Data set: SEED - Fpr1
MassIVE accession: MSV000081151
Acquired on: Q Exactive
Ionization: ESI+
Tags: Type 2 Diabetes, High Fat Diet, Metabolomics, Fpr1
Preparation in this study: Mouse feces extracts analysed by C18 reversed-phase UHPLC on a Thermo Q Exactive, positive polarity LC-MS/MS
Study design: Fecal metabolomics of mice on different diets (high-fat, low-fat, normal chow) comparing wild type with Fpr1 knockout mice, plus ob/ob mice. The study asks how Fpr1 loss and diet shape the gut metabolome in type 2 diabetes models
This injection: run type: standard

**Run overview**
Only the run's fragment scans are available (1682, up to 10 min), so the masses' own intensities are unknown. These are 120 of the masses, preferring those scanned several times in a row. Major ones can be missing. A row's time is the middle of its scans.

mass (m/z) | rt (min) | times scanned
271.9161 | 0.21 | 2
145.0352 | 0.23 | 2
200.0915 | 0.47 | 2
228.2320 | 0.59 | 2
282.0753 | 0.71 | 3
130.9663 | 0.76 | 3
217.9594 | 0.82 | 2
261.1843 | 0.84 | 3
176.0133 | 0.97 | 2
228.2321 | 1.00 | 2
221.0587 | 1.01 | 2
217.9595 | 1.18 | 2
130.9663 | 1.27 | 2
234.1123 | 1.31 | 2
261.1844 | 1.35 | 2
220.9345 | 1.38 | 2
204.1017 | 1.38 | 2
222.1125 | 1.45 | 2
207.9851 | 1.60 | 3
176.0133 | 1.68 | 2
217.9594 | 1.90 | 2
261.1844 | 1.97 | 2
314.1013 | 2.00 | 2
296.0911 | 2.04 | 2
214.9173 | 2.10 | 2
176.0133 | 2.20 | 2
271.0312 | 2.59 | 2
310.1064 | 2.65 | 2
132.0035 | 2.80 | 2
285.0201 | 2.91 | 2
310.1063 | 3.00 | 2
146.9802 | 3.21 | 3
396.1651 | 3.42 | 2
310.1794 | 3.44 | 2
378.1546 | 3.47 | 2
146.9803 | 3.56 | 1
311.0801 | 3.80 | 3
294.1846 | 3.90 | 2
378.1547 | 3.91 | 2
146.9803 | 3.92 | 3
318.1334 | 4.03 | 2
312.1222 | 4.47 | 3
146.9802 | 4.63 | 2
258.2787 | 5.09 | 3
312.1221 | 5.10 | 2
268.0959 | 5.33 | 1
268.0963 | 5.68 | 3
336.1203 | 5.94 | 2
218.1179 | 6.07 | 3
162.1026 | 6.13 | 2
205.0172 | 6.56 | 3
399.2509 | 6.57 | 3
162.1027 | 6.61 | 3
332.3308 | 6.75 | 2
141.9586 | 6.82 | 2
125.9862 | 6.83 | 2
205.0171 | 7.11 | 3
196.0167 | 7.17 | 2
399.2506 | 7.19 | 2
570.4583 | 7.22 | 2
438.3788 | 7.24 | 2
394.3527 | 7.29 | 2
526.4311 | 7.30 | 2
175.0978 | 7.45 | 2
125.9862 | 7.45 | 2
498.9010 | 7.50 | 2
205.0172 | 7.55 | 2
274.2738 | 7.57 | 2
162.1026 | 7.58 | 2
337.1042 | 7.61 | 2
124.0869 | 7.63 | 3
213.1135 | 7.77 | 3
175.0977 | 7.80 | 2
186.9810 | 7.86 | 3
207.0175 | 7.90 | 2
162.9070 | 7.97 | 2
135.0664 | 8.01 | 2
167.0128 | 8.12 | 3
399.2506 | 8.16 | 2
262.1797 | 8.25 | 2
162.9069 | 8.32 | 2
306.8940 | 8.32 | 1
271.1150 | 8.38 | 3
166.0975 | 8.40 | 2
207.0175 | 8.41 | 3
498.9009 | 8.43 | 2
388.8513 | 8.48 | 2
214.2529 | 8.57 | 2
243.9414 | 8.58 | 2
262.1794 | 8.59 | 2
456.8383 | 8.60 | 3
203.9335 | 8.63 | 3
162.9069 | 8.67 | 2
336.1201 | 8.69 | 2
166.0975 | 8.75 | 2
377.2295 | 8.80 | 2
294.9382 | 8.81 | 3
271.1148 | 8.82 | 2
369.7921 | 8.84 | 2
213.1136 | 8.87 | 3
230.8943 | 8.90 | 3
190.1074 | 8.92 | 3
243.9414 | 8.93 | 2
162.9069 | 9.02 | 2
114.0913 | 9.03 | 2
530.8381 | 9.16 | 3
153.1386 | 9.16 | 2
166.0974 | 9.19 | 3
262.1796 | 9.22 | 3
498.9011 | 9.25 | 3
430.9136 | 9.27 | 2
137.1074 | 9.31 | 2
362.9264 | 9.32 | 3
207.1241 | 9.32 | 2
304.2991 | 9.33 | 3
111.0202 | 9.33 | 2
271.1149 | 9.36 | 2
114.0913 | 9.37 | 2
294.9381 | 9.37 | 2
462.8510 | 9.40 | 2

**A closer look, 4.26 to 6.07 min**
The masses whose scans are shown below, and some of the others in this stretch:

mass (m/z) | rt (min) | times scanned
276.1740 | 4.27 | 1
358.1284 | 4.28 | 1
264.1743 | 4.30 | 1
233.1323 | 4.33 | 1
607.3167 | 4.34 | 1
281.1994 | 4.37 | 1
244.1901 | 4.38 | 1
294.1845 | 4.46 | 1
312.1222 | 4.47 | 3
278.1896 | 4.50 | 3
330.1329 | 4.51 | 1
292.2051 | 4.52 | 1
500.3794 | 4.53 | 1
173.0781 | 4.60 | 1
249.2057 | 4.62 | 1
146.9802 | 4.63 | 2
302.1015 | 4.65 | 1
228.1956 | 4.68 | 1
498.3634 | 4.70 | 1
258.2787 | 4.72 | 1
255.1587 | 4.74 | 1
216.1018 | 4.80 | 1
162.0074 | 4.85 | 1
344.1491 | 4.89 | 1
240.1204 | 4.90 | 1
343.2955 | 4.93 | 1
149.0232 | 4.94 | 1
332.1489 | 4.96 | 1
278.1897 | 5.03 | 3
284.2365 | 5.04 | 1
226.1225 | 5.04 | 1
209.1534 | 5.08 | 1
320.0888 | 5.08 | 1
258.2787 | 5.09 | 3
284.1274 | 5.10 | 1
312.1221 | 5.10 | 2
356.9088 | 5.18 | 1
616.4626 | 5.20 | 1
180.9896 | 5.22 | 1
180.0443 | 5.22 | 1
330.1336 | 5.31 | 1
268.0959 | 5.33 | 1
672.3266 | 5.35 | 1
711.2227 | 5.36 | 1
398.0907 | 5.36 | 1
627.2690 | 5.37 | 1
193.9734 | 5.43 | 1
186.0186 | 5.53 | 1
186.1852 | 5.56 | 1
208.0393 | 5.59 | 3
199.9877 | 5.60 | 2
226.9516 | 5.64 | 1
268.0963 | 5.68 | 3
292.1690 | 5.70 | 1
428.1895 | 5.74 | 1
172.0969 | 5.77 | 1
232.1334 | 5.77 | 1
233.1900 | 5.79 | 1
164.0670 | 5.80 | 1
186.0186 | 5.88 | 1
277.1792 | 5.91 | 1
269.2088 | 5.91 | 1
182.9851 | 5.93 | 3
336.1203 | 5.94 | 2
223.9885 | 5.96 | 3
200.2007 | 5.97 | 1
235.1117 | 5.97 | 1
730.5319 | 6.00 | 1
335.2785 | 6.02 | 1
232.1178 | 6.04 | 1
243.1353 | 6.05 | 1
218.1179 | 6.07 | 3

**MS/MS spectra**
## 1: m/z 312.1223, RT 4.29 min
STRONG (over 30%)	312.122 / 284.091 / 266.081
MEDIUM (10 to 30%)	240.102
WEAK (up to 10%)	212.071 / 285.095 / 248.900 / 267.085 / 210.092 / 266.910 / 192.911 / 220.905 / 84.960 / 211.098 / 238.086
Likely formula C18H17NO4 ([M+H]+, ion C18H18NO4+).
Annotated peaks:
- 312.122: precursor
- 284.091: C16H14NO4+ (C2H4 lost)
- 266.081: C16H12NO3+ (C2H6O lost)
- 240.102: C15H14NO2+ (C3H4O2 lost)
- 212.071: C13H10NO2+ (C5H8O2 lost)
- 210.092: C14H12NO+ (C4H6O3 lost)

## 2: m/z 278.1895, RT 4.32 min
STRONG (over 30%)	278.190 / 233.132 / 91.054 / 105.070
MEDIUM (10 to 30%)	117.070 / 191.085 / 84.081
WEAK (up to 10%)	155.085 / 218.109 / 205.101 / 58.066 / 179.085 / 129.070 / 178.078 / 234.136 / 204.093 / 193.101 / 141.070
Level 2: Amitriptyline | C20H23N | [M+H]+ | CN(C)CCC=C1c2ccccc2CCc2ccccc21 Stereochemistry is not determined. Belongs to Benzenoids / Dibenzocycloheptenes.
Annotated peaks:
- 278.190: precursor
- 233.132: C18H17+ (C2H7N lost)
- 218.109: C17H14+•
- 205.101: C16H13+ (*C=C1c2ccccc2CCc2ccccc21)
- 193.101: C15H13+ (C5H11N lost)
- 191.085: C15H11+ (C5H13N lost)
- 179.085: C14H11+ (C6H13N lost)
- 155.085: C12H11+ (C8H13N lost)
- 141.070: C11H9+ (C9H15N lost)
- 129.070: C10H9+ (C10H15N lost)
- 117.070: C9H9+ (C11H15N lost)
- 105.070: C8H9+ (C12H15N lost)
- 91.054: C7H7+ benzyl/tropylium
- 84.081: C5H10N+ (C15H14 lost)
- 58.066: C3H8N+ dimethyliminium

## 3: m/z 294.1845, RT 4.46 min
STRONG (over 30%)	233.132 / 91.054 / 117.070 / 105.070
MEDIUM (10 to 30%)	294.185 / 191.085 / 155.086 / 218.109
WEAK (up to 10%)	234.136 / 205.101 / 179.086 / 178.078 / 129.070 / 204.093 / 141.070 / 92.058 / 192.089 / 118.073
Ion formula C20H24NO+; adduct and structure open. Likely class: Dibenzocycloheptenes.
Annotated peaks:
- 294.185: precursor
- 233.132: C18H17+ (C2H7NO lost)
- 218.109: C17H14+•
- 205.101: C16H13+ (C4H11NO lost)
- 191.085: C15H11+ (C5H13NO lost)
- 179.086: C14H11+ (C6H13NO lost)
- 155.086: C12H11+ (C8H13NO lost)
- 117.070: C9H9+ (C11H15NO lost)
- 105.070: C8H9+ (C12H15NO lost)
- 91.054: C7H7+

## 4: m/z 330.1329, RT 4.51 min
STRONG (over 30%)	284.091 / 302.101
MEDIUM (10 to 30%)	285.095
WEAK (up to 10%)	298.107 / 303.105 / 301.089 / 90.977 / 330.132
Likely formula C18H19NO5 ([M+H]+, ion C18H20NO5+).
Annotated peaks:
- 330.132: precursor
- 302.101: C16H16NO5+ (C2H4 lost)
- 298.107: C17H16NO4+ (CH4O lost)
- 284.091: C16H14NO4+ (C2H6O lost)

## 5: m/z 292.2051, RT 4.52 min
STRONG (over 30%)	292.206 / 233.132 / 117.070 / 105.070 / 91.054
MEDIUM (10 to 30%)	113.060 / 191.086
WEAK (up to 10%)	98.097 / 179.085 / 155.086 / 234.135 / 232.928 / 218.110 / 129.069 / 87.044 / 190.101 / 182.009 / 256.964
Likely formula C21H25N ([M+H]+, ion C21H26N+).
Annotated peaks:
- 292.206: precursor
- 233.132: C18H17+ (C3H9N lost)
- 218.110: C17H14+•
- 191.086: C15H11+ (C6H15N lost)
- 179.085: C14H11+ (C7H15N lost)
- 155.086: C12H11+ (C9H15N lost)
- 129.069: C10H9+ (C11H17N lost)
- 117.070: C9H9+ (C12H17N lost)
- 105.070: C8H9+ (C13H17N lost)
- 98.097: C6H12N+ (C15H14 lost)
- 91.054: C7H7+
Ranked candidates:
- CCN(C)CCC=C1c2ccccc2CCc2ccccc21 as [M+H]+, p=44%
- CC(C)NCCC=C1c2ccccc2CCc2ccccc21 as [M+H]+, p=17%
- C[N+](C)(C)CCC=C1c2ccccc2CCc2ccccc21 as [M]+, p=6%
- other, p=33%

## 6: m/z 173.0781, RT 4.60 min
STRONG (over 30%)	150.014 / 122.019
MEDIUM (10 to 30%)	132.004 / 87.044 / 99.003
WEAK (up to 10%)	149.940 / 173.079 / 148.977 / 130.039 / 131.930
Tentative composition C6H14NaO4+. The call may need more than this one scan. Much of the strong signal is not assigned to this ion.

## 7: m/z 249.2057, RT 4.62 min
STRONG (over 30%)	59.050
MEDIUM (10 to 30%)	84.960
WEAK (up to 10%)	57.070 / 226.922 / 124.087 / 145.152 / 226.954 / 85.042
Formula candidates: C13H29O4+, score 0.54. If right, neutral C13H28O4, [M+H]+. If C13H29O4+: peaks explained: 59.050 C3H7O+, 57.070 C4H9+.

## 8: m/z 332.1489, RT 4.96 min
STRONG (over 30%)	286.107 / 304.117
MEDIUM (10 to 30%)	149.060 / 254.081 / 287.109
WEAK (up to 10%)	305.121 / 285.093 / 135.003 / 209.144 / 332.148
Likely formula C18H21NO5 ([M+H]+, ion C18H22NO5+).
Annotated peaks:
- 332.148: precursor
- 304.117: C16H18NO5+ (C2H4 lost)
- 286.107: C16H16NO4+ (C2H6O lost)
- 254.081: C15H12NO3+
- 149.060: C9H9O2+ (C9H13NO3 lost)

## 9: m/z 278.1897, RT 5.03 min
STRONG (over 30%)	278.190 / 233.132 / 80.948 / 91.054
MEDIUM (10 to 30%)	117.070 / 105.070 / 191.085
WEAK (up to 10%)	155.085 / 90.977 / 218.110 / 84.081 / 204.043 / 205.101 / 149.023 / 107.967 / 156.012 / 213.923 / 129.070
Ion formula C20H24N+; adduct and structure open. Likely class: Dibenzocycloheptenes.
Annotated peaks:
- 278.190: precursor
- 233.132: C18H17+ (C2H7N lost)
- 218.110: C17H14+•
- 205.101: C16H13+ (C4H11N lost)
- 191.085: C15H11+ (C5H13N lost)
- 155.085: C12H11+ (C8H13N lost)
- 129.070: C10H9+ (C10H15N lost)
- 117.070: C9H9+ (C11H15N lost)
- 105.070: C8H9+ (C12H15N lost)
- 91.054: C7H7+ (C13H17N lost)
- 84.081: C5H10N+ (C15H14 lost)

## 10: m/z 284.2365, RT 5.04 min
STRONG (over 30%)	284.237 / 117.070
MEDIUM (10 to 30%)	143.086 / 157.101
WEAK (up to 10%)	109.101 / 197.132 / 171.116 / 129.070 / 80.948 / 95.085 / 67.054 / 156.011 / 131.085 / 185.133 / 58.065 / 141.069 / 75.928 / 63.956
Ion formula C20H30N+; adduct and structure open.
Annotated peaks:
- 284.237: precursor
- 197.132: C15H17+ (C5H13N lost)
- 185.133: C14H17+ (C6H13N lost)
- 171.116: C13H15+ (C7H15N lost)
- 157.101: C12H13+ (C8H17N lost)
- 143.086: C11H11+ (C9H19N lost)
- 141.069: C11H9+ (C9H21N lost)
- 131.085: C10H11+ (C10H19N lost)
- 129.070: C10H9+ (C10H21N lost)
- 117.070: C9H9+ (C11H21N lost)
- 109.101: C8H13+ (C12H17N lost)
- 95.085: C7H11+ (C13H19N lost)
- 67.054: C5H7+
- 58.065: C3H8N+

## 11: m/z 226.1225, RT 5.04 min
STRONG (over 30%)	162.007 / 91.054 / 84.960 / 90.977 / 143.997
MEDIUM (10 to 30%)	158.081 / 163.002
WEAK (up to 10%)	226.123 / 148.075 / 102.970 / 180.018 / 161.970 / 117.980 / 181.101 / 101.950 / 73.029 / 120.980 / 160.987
Tentative composition C15H16NO+. Much of the strong signal is not assigned to this ion.

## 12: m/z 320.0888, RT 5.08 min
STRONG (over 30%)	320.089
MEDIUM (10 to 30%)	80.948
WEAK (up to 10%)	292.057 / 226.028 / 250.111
Tentative composition C17H15NNaO4+.

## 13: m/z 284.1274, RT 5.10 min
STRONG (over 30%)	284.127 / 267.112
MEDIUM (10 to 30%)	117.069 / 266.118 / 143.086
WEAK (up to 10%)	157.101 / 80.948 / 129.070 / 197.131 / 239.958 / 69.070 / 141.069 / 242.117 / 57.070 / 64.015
Precursor loses H2O to 266.118.

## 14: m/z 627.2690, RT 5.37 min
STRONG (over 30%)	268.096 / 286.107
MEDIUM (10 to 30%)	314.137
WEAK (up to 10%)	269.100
Ion formula C36H39N2O8+; adduct and structure open.
Annotated peaks:
- 314.137: C18H20NO4+
- 286.107: C16H16NO4+
- 268.096: C16H14NO3+

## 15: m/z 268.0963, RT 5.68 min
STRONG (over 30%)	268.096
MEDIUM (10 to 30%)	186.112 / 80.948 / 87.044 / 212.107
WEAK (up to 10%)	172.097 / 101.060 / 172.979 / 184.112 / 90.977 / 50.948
Tentative composition C16H14NO3+. The call may need more than this one scan.

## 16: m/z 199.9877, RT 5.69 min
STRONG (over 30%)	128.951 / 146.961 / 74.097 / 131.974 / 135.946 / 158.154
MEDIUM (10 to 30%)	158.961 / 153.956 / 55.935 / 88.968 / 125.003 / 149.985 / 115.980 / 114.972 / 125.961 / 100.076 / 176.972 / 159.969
Likely inorganic or metal-containing ion.

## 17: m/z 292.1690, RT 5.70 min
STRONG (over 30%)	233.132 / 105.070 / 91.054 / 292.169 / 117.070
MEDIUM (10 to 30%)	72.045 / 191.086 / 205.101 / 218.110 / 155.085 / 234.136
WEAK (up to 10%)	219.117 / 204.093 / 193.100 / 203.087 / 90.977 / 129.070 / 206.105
Likely formula C20H21NO ([M+H]+, ion C20H22NO+). Likely class: Dibenzocycloheptenes.
Annotated peaks:
- 292.169: precursor
- 233.132: C18H17+ (C2H5NO lost)
- 219.117: C17H15+ (C3H7NO lost)
- 218.110: C17H14+•
- 205.101: C16H13+ (C4H9NO lost)
- 191.086: C15H11+ (C5H11NO lost)
- 155.085: C12H11+ (C8H11NO lost)
- 117.070: C9H9+ (C11H13NO lost)
- 105.070: C8H9+ (C12H13NO lost)
- 91.054: C7H7+
- 72.045: C3H6NO+

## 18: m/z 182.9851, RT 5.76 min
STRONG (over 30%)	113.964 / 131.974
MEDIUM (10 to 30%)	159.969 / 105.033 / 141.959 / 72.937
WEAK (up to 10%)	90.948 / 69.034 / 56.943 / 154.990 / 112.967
Likely inorganic or metal-containing ion.

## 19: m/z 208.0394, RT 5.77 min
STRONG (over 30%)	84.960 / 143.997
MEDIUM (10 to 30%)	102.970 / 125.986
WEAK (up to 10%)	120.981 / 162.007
Probably not a sample metabolite as such: calcium adduct ion, CaC7H10N3O2+.

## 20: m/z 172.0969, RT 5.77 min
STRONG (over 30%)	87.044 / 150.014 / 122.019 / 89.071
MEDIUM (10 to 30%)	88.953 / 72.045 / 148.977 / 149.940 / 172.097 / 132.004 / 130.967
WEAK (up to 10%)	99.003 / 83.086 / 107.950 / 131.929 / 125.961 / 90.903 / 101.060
Tentative composition C8H14NO3+. Much of the strong signal is not assigned to this ion.

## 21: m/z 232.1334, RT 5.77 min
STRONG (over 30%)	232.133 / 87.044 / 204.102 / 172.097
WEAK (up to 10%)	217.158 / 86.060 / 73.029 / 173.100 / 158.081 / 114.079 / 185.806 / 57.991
Ion formula C14H18NO2+; adduct and structure open.
Annotated peaks:
- 232.133: precursor
- 204.102: C12H14NO2+ (C2H4 lost)
- 87.044: C4H7O2+ (C10H11N lost)
- 86.060: C4H8NO+ (C10H10O lost)

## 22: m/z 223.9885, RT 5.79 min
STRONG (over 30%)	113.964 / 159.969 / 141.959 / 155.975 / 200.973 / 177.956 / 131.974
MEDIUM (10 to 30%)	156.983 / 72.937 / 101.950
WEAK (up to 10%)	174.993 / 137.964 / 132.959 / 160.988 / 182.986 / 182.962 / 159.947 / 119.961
Likely inorganic or metal-containing ion.

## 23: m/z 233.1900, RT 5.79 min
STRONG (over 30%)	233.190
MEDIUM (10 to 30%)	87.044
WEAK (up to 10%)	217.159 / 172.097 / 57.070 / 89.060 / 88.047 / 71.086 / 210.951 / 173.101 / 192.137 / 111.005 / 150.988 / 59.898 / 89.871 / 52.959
No confident match or formula.

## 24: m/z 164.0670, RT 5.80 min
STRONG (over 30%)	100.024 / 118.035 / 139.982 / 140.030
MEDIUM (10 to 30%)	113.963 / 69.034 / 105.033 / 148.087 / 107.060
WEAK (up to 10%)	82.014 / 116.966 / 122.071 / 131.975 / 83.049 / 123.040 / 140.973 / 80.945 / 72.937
No confident match or formula.

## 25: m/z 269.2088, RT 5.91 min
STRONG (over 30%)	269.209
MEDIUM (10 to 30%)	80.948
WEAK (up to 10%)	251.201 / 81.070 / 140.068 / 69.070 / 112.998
Unassigned.

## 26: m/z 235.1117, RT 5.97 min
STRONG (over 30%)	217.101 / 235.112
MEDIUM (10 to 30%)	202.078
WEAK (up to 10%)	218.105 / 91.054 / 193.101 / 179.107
Ion formula C17H15O+; adduct and structure open.
Annotated peaks:
- 235.112: precursor
- 217.101: C17H13+ (H2O lost)
- 202.078: C16H10+•
- 91.054: C7H7+ (C10H8O lost)

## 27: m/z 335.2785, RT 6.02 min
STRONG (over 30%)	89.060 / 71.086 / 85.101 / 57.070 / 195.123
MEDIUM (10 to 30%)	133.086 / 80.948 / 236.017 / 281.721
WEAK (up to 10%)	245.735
[M+H]+ of C18H38O5; a weak lead is 2-[2-[2-(2-decoxyethoxy)ethoxy]ethoxy]ethanol, CCCCCCCCCCOCCOCCOCCOCCO or something close to it. Likely class: Organooxygen compounds.
Annotated peaks:
- 195.123: C8H19O5+ (C10H20 lost)
- 85.101: C6H13+
- 71.086: C5H11+
- 57.070: C4H9+

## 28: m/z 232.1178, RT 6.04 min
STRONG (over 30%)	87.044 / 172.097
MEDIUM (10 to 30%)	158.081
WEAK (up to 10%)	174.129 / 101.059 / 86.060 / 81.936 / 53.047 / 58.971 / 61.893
Tentatively 2-[acetyl(2-acetyloxyethyl)amino]ethyl acetate, CC(=O)OCCN(CCOC(C)=O)C(C)=O (C10H17NO5, [M+H]+). Likely class: Carboxylic acids and derivatives.
Annotated peaks:
- 172.097: C8H14NO3+ (C2H4O2 lost)
- 158.081: C7H12NO3+ (C3H6O2 lost)
- 87.044: C4H7O2+ (C6H11NO3 lost)
Ranked candidates for C10H17NO5 [M+H]+:
- 2-[acetyl(2-acetyloxyethyl)amino]ethyl acetate, CC(=O)OCCN(CCOC(C)=O)C(C)=O, p=51%
- other, p=49%

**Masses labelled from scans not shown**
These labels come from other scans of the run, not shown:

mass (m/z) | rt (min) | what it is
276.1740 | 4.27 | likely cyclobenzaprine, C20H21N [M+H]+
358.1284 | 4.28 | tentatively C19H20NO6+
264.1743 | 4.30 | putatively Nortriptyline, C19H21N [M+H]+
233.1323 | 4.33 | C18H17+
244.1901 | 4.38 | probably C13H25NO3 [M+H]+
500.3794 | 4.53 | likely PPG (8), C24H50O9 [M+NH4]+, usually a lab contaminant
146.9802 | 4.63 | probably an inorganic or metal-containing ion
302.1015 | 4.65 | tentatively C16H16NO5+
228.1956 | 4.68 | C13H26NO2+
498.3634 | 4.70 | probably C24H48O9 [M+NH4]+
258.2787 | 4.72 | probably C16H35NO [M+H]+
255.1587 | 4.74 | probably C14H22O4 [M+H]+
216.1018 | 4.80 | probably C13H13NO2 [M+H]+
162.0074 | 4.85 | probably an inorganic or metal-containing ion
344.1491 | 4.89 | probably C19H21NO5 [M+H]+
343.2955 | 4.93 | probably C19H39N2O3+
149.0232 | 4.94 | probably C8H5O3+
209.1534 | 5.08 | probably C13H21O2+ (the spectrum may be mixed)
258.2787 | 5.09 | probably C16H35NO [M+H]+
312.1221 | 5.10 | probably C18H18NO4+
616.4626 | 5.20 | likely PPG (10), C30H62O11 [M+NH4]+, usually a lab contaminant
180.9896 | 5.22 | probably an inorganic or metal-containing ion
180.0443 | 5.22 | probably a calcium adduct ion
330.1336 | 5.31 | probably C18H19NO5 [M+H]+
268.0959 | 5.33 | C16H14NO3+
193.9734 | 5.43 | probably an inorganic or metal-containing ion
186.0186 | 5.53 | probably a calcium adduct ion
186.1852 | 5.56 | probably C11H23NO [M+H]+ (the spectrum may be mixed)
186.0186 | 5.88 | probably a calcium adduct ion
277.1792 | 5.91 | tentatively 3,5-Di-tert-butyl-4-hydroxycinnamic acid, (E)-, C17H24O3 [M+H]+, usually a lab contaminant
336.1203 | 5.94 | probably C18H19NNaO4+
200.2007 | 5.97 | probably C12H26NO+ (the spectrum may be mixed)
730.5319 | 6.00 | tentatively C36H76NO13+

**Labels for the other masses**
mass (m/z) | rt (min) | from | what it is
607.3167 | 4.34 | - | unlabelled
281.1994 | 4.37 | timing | probably [M+NH4]+ of the molecule that gives 264.1743 (putatively Nortriptyline)
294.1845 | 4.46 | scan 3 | C20H24NO+
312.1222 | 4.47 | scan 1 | probably C18H17NO4 [M+H]+
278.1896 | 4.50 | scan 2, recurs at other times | putatively Amitriptyline, C20H23N [M+H]+ (perhaps background, or a peak's tail)
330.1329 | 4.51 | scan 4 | probably C18H19NO5 [M+H]+
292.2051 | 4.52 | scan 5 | probably C21H25N [M+H]+
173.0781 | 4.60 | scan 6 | tentatively C6H14NaO4+ (the spectrum may be mixed)
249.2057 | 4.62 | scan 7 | unlabelled
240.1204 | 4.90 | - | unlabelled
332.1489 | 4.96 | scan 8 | probably C18H21NO5 [M+H]+
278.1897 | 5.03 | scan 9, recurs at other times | C20H24N+ (perhaps background, or a peak's tail)
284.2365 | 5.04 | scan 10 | C20H30N+
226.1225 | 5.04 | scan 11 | tentatively C15H16NO+ (the spectrum may be mixed)
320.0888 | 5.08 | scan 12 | tentatively C17H15NNaO4+
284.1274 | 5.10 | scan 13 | unlabelled
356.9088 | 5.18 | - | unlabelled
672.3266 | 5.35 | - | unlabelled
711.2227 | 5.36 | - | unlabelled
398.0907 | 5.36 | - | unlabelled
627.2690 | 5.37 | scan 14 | C36H39N2O8+
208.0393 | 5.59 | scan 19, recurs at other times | probably a calcium adduct ion (perhaps background, or a peak's tail)
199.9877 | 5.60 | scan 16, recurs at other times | probably an inorganic or metal-containing ion (perhaps background, or a peak's tail)
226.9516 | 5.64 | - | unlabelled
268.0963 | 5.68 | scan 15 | tentatively C16H14NO3+
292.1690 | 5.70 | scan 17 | probably C20H21NO [M+H]+
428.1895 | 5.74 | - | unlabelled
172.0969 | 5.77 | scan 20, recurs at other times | tentatively C8H14NO3+ (the spectrum may be mixed) (perhaps background, or a peak's tail)
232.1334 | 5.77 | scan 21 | C14H18NO2+
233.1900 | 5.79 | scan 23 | unlabelled
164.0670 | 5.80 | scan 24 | unlabelled
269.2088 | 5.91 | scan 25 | unlabelled
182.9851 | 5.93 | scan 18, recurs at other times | probably an inorganic or metal-containing ion (perhaps background, or a peak's tail)
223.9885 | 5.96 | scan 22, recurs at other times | probably an inorganic or metal-containing ion (perhaps background, or a peak's tail)
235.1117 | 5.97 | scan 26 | C17H15O+
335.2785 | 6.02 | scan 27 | tentatively 2-[2-[2-(2-decoxyethoxy)ethoxy]ethoxy]ethanol or an isomer, C18H38O5 [M+H]+, usually a lab contaminant
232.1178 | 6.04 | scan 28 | tentatively 2-[acetyl(2-acetyloxyethyl)amino]ethyl acetate, C10H17NO5 [M+H]+, usually a lab contaminant
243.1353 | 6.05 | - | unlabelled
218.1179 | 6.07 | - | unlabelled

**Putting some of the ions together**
- At 4.30 min, 2 masses probably come from one molecule, putatively Nortriptyline (C19H21N): 264.1743 [M+H]+ and 281.1994 [M+NH4]+.